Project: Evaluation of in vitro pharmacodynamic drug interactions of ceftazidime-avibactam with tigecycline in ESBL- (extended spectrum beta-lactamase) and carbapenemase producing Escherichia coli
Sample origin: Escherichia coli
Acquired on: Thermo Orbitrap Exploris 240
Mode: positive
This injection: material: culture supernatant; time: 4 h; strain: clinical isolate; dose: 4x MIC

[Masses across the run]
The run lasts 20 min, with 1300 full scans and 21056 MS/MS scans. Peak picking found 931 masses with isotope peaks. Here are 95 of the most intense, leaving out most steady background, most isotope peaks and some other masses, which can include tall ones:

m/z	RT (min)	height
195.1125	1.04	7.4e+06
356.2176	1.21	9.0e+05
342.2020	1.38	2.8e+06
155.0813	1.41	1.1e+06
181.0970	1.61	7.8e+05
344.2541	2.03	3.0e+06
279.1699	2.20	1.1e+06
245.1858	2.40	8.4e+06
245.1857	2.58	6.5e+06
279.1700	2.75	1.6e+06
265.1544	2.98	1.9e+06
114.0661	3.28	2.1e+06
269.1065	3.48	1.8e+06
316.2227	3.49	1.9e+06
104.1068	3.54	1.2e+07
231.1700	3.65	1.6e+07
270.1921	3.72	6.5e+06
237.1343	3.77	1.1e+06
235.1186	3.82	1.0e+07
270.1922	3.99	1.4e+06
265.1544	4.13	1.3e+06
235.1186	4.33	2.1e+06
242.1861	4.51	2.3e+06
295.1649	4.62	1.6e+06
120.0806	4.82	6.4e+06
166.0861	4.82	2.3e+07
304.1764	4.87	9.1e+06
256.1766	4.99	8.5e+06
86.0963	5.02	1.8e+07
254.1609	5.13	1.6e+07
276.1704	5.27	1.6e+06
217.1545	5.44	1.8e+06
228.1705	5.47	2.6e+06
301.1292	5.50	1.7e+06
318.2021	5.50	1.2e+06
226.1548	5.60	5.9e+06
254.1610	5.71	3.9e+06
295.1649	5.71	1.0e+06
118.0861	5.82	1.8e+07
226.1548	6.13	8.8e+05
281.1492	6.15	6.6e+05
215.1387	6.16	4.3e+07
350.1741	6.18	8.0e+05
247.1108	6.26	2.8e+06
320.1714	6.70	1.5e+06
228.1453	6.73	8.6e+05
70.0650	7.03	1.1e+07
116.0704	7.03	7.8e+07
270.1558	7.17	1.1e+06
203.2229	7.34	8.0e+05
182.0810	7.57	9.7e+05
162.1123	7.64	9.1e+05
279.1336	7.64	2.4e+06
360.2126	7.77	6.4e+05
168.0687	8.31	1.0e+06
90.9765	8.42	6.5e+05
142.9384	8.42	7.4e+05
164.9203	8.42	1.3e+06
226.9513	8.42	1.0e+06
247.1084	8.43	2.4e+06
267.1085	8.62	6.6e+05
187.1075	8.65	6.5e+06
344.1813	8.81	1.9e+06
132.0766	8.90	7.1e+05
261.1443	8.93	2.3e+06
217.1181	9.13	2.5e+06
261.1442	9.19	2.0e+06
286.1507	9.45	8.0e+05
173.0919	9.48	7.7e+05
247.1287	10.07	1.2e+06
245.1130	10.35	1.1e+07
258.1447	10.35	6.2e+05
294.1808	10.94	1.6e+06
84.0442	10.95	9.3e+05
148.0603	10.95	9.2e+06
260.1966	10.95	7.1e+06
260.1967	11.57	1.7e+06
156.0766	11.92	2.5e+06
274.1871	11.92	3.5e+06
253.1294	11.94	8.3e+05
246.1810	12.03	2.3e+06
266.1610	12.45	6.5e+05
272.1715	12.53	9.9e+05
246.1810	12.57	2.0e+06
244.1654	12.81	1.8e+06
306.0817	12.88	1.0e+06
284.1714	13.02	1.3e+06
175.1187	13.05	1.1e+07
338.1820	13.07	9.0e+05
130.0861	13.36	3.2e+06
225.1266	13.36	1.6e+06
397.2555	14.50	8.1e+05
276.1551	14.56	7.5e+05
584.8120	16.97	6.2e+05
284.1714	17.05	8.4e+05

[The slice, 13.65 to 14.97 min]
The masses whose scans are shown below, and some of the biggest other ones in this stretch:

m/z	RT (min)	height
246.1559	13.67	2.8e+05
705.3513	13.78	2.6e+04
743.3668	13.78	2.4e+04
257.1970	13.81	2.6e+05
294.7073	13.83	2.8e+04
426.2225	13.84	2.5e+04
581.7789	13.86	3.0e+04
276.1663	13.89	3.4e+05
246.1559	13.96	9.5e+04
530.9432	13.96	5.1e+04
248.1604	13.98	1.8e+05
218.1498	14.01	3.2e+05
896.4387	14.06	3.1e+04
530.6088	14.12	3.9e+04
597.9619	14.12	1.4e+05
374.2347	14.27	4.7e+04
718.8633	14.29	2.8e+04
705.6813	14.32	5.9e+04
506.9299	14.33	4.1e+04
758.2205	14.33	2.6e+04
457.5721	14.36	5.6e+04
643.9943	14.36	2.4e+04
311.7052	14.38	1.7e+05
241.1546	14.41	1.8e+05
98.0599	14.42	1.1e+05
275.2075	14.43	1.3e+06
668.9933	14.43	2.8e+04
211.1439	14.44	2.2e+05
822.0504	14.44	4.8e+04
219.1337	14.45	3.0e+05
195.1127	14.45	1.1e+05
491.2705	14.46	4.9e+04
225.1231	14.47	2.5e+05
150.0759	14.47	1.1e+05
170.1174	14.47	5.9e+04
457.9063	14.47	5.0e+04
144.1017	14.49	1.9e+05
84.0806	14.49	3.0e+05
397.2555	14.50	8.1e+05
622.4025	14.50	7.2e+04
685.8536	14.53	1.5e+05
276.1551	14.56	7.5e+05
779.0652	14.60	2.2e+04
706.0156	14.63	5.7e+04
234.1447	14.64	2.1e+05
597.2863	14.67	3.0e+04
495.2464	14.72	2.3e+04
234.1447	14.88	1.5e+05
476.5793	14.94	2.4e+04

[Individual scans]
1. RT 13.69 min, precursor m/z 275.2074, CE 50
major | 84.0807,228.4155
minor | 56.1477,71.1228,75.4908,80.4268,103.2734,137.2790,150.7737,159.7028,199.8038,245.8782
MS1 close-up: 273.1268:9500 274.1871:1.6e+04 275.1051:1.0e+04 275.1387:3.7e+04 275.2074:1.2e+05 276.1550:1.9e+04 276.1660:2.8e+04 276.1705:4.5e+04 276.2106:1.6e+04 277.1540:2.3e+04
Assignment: Best ion formula, uncertain: C12H27N4O3+. Some main peaks are unassigned, so the spectrum may be mixed.

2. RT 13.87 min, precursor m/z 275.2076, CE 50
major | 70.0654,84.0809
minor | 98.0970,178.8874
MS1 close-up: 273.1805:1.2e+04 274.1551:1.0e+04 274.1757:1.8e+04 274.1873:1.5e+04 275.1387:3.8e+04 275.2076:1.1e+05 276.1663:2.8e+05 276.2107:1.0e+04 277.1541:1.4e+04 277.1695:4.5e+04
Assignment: Fragment formulas: 98.0970 C6H12N+, 84.0809 C5H10N+, 70.0654 C4H8N+. Ion C12H27N4O3+, likely [M+H]+ of C12H26N4O3; structure open. (p = 0.80)

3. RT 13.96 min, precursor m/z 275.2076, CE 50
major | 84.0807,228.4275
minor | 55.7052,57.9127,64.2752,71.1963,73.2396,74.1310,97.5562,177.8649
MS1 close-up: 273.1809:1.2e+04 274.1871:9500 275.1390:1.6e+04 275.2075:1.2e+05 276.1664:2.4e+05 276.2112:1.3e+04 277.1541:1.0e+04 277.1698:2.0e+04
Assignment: The ion is C12H27N4O3+. A better scan would help confirm this. Some main peaks are unassigned, so the spectrum may be mixed.

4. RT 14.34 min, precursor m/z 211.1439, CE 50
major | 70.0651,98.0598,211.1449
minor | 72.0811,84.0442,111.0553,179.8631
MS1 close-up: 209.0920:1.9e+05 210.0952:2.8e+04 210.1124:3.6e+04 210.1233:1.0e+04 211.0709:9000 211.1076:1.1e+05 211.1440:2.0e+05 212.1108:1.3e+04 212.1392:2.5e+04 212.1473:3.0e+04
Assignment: Peaks explained: 111.0553 C5H7N2O+, 98.0598 C5H8NO+, 70.0651 C4H8N+. The ion is C11H19N2O2+. (p = 1.00)

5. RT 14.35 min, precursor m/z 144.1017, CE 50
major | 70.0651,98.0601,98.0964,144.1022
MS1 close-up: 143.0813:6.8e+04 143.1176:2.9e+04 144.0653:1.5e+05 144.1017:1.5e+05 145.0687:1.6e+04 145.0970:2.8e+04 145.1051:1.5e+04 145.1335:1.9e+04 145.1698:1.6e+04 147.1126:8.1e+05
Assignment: Peaks explained: 98.0964 C6H12N+, 98.0601 C5H8NO+, 70.0651 C4H8N+. The ion is C7H14NO2+. (p = 1.00) Likely class: Carboxylic acids and derivatives.

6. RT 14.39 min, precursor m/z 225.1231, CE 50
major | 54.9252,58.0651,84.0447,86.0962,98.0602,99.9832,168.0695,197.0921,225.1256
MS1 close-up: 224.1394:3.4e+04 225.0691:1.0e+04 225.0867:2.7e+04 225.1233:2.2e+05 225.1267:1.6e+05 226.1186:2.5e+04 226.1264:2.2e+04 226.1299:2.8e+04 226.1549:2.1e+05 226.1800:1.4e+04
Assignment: Assigned product ions: 84.0447 C4H6NO+, 58.0651 C3H8N+. The ion is C11H17N2O3+. (p = 0.99)

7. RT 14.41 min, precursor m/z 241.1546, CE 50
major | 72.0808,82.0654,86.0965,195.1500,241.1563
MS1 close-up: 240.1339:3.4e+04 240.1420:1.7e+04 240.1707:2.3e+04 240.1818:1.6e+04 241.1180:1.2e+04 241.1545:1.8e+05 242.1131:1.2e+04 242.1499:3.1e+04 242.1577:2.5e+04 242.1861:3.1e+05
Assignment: Peaks explained: 195.1500 C11H19N2O+, 86.0965 C5H12N+, 82.0654 C5H8N+, 72.0808 C4H10N+. Ion C12H21N2O3+, likely [M+H]+ of C12H20N2O3; structure open. (p = 0.97) Likely class: Carboxylic acids and derivatives.

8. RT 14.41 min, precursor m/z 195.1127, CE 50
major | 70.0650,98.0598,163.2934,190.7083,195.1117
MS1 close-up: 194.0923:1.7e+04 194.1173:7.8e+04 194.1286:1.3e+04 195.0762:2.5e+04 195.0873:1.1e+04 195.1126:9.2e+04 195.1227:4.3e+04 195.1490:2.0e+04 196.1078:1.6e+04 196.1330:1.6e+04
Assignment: Peaks explained: 98.0598 C5H8NO+, 70.0650 C4H8N+. The ion is C10H15N2O2+. (p = 1.00) The spectrum may be mixed.

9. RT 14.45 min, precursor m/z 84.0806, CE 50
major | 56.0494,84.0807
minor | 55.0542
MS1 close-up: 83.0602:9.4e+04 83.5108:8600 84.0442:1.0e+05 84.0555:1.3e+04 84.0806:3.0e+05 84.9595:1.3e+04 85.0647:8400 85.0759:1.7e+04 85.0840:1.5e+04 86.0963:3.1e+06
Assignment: Assigned product ions: 56.0494 C3H6N+, 55.0542 C4H7+. The ion is C5H10N+. (p = 1.00)

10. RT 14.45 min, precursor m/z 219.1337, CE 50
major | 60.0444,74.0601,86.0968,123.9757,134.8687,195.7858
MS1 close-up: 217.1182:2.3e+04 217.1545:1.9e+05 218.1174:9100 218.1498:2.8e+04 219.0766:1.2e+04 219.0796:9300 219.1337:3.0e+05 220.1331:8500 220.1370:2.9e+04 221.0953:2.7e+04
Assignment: Assigned product ions: 86.0968 C5H12N+, 74.0601 C3H8NO+, 60.0444 C2H6NO+. The ion is C9H19N2O4+. (p = 1.00)

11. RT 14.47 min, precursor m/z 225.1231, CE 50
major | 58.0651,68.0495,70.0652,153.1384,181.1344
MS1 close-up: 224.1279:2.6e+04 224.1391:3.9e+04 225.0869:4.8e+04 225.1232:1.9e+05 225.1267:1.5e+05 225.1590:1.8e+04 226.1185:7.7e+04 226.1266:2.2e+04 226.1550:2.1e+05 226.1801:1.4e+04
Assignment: Fragments: 181.1344 C10H17N2O+, 153.1384 C9H17N2+, 70.0652 C4H8N+, 68.0495 C4H6N+, 58.0651 C3H8N+. The ion is C11H17N2O3+. (p = 0.99)

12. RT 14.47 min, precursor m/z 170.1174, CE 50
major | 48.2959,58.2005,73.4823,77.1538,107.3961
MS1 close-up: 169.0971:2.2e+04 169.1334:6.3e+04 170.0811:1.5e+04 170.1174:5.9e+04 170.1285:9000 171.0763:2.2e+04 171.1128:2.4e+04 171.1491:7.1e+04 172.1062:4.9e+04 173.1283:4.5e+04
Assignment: The ion is C9H16NO2+. A better scan would help confirm this. Some main peaks are unassigned, so the spectrum may be mixed.

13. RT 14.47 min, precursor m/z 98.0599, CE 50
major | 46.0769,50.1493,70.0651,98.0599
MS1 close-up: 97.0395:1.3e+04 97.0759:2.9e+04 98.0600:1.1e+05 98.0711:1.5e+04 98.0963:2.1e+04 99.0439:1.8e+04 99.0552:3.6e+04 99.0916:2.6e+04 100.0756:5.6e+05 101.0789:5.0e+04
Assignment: The ion is C5H8NO+. A better scan would help confirm this. (p = 0.98)

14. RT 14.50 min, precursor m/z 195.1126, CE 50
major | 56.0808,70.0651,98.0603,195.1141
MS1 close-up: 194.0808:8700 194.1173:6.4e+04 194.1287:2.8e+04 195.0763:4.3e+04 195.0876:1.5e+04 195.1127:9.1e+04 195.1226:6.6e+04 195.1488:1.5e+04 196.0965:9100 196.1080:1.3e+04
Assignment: Assigned product ions: 98.0603 C5H8NO+, 70.0651 C4H8N+. The ion is C10H15N2O2+. (p = 0.99)

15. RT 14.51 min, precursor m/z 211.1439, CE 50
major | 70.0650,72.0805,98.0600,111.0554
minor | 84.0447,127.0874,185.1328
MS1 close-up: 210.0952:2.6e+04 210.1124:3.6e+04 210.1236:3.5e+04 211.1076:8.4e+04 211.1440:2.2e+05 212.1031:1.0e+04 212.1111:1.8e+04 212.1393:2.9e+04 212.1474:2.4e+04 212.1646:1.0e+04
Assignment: Fragments: 111.0554 C5H7N2O+, 98.0600 C5H8NO+, 72.0805 C4H10N+, 70.0650 C4H8N+. The ion is C11H19N2O2+. (p = 1.00)

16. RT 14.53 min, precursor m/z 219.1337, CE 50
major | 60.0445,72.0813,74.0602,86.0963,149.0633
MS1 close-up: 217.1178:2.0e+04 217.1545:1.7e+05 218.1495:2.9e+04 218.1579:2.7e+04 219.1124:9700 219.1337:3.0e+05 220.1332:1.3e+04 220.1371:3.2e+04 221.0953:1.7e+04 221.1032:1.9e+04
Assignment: Fragments: 74.0602 C3H8NO+, 60.0445 C2H6NO+. Ion C9H19N2O4+, likely [M+H]+ of C9H18N2O4; structure open. (p = 0.99) Likely class: Carboxylic acids and derivatives.

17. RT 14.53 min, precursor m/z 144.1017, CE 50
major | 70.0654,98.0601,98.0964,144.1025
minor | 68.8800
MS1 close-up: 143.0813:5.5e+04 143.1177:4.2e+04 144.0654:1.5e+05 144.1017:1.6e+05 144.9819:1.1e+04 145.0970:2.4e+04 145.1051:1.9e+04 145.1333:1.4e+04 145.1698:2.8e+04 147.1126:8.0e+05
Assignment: Assigned product ions: 98.0964 C6H12N+, 98.0601 C5H8NO+, 70.0654 C4H8N+. The ion is C7H14NO2+. (p = 1.00) Likely class: Carboxylic acids and derivatives.

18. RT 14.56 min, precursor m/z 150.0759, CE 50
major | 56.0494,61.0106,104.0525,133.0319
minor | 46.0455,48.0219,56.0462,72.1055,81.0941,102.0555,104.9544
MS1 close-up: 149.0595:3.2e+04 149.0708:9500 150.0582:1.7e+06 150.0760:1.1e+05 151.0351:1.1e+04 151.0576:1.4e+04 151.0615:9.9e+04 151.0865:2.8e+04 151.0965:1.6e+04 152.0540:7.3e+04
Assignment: Fragments: 102.0555 C4H8NO2+, 56.0494 C3H6N+. Best ion formula, uncertain: C5H12NO4+. Some main peaks are unassigned, so the spectrum may be mixed. The spectrum may be mixed.

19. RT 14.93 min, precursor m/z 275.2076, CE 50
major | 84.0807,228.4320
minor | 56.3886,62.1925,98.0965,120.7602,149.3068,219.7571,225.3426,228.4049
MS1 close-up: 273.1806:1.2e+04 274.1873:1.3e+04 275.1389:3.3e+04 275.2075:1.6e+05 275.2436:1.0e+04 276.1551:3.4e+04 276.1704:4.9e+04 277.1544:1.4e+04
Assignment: Peaks explained: 98.0965 C6H12N+, 84.0807 C5H10N+. Best ion formula, uncertain: C12H27N4O3+. (p = 0.73)

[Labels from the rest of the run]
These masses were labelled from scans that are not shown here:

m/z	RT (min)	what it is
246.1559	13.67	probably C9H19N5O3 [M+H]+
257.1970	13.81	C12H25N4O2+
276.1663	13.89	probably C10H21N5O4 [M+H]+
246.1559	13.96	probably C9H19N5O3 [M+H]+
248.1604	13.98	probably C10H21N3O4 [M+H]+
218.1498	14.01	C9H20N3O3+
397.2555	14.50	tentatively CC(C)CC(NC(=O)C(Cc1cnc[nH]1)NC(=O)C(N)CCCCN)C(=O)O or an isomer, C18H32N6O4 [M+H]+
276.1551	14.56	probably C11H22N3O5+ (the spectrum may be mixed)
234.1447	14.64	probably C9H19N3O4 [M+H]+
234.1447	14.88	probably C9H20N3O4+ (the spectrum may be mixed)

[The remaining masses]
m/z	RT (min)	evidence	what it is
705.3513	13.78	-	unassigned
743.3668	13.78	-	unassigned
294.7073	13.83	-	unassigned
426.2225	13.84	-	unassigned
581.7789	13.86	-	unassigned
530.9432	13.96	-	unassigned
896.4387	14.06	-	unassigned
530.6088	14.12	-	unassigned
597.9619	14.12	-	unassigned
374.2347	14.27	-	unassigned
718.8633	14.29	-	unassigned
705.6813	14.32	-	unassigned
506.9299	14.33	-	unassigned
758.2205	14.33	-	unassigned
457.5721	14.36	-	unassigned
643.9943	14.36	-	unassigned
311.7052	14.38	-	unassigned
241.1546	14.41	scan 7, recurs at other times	probably C12H20N2O3 [M+H]+ (perhaps background, or a peak's tail)
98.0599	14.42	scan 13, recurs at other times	probably C5H8NO+ (perhaps background, or a peak's tail)
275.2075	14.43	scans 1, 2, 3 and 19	probably C12H26N4O3 [M+H]+
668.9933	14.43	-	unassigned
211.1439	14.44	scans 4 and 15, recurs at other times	C11H19N2O2+ (perhaps background, or a peak's tail)
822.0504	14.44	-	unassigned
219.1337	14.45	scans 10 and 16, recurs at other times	probably C9H18N2O4 [M+H]+ (perhaps background, or a peak's tail)
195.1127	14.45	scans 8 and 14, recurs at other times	C10H15N2O2+ (the spectrum may be mixed) (perhaps background, or a peak's tail)
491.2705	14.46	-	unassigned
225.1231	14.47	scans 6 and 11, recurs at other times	C11H17N2O3+ (perhaps background, or a peak's tail)
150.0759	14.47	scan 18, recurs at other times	tentatively C5H12NO4+ (the spectrum may be mixed) (perhaps background, or a peak's tail)
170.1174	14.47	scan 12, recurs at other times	probably C9H16NO2+ (the spectrum may be mixed) (perhaps background, or a peak's tail)
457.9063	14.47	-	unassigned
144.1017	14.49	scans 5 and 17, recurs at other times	C7H14NO2+ (perhaps background, or a peak's tail)
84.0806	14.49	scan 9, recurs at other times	C5H10N+ (perhaps background, or a peak's tail)
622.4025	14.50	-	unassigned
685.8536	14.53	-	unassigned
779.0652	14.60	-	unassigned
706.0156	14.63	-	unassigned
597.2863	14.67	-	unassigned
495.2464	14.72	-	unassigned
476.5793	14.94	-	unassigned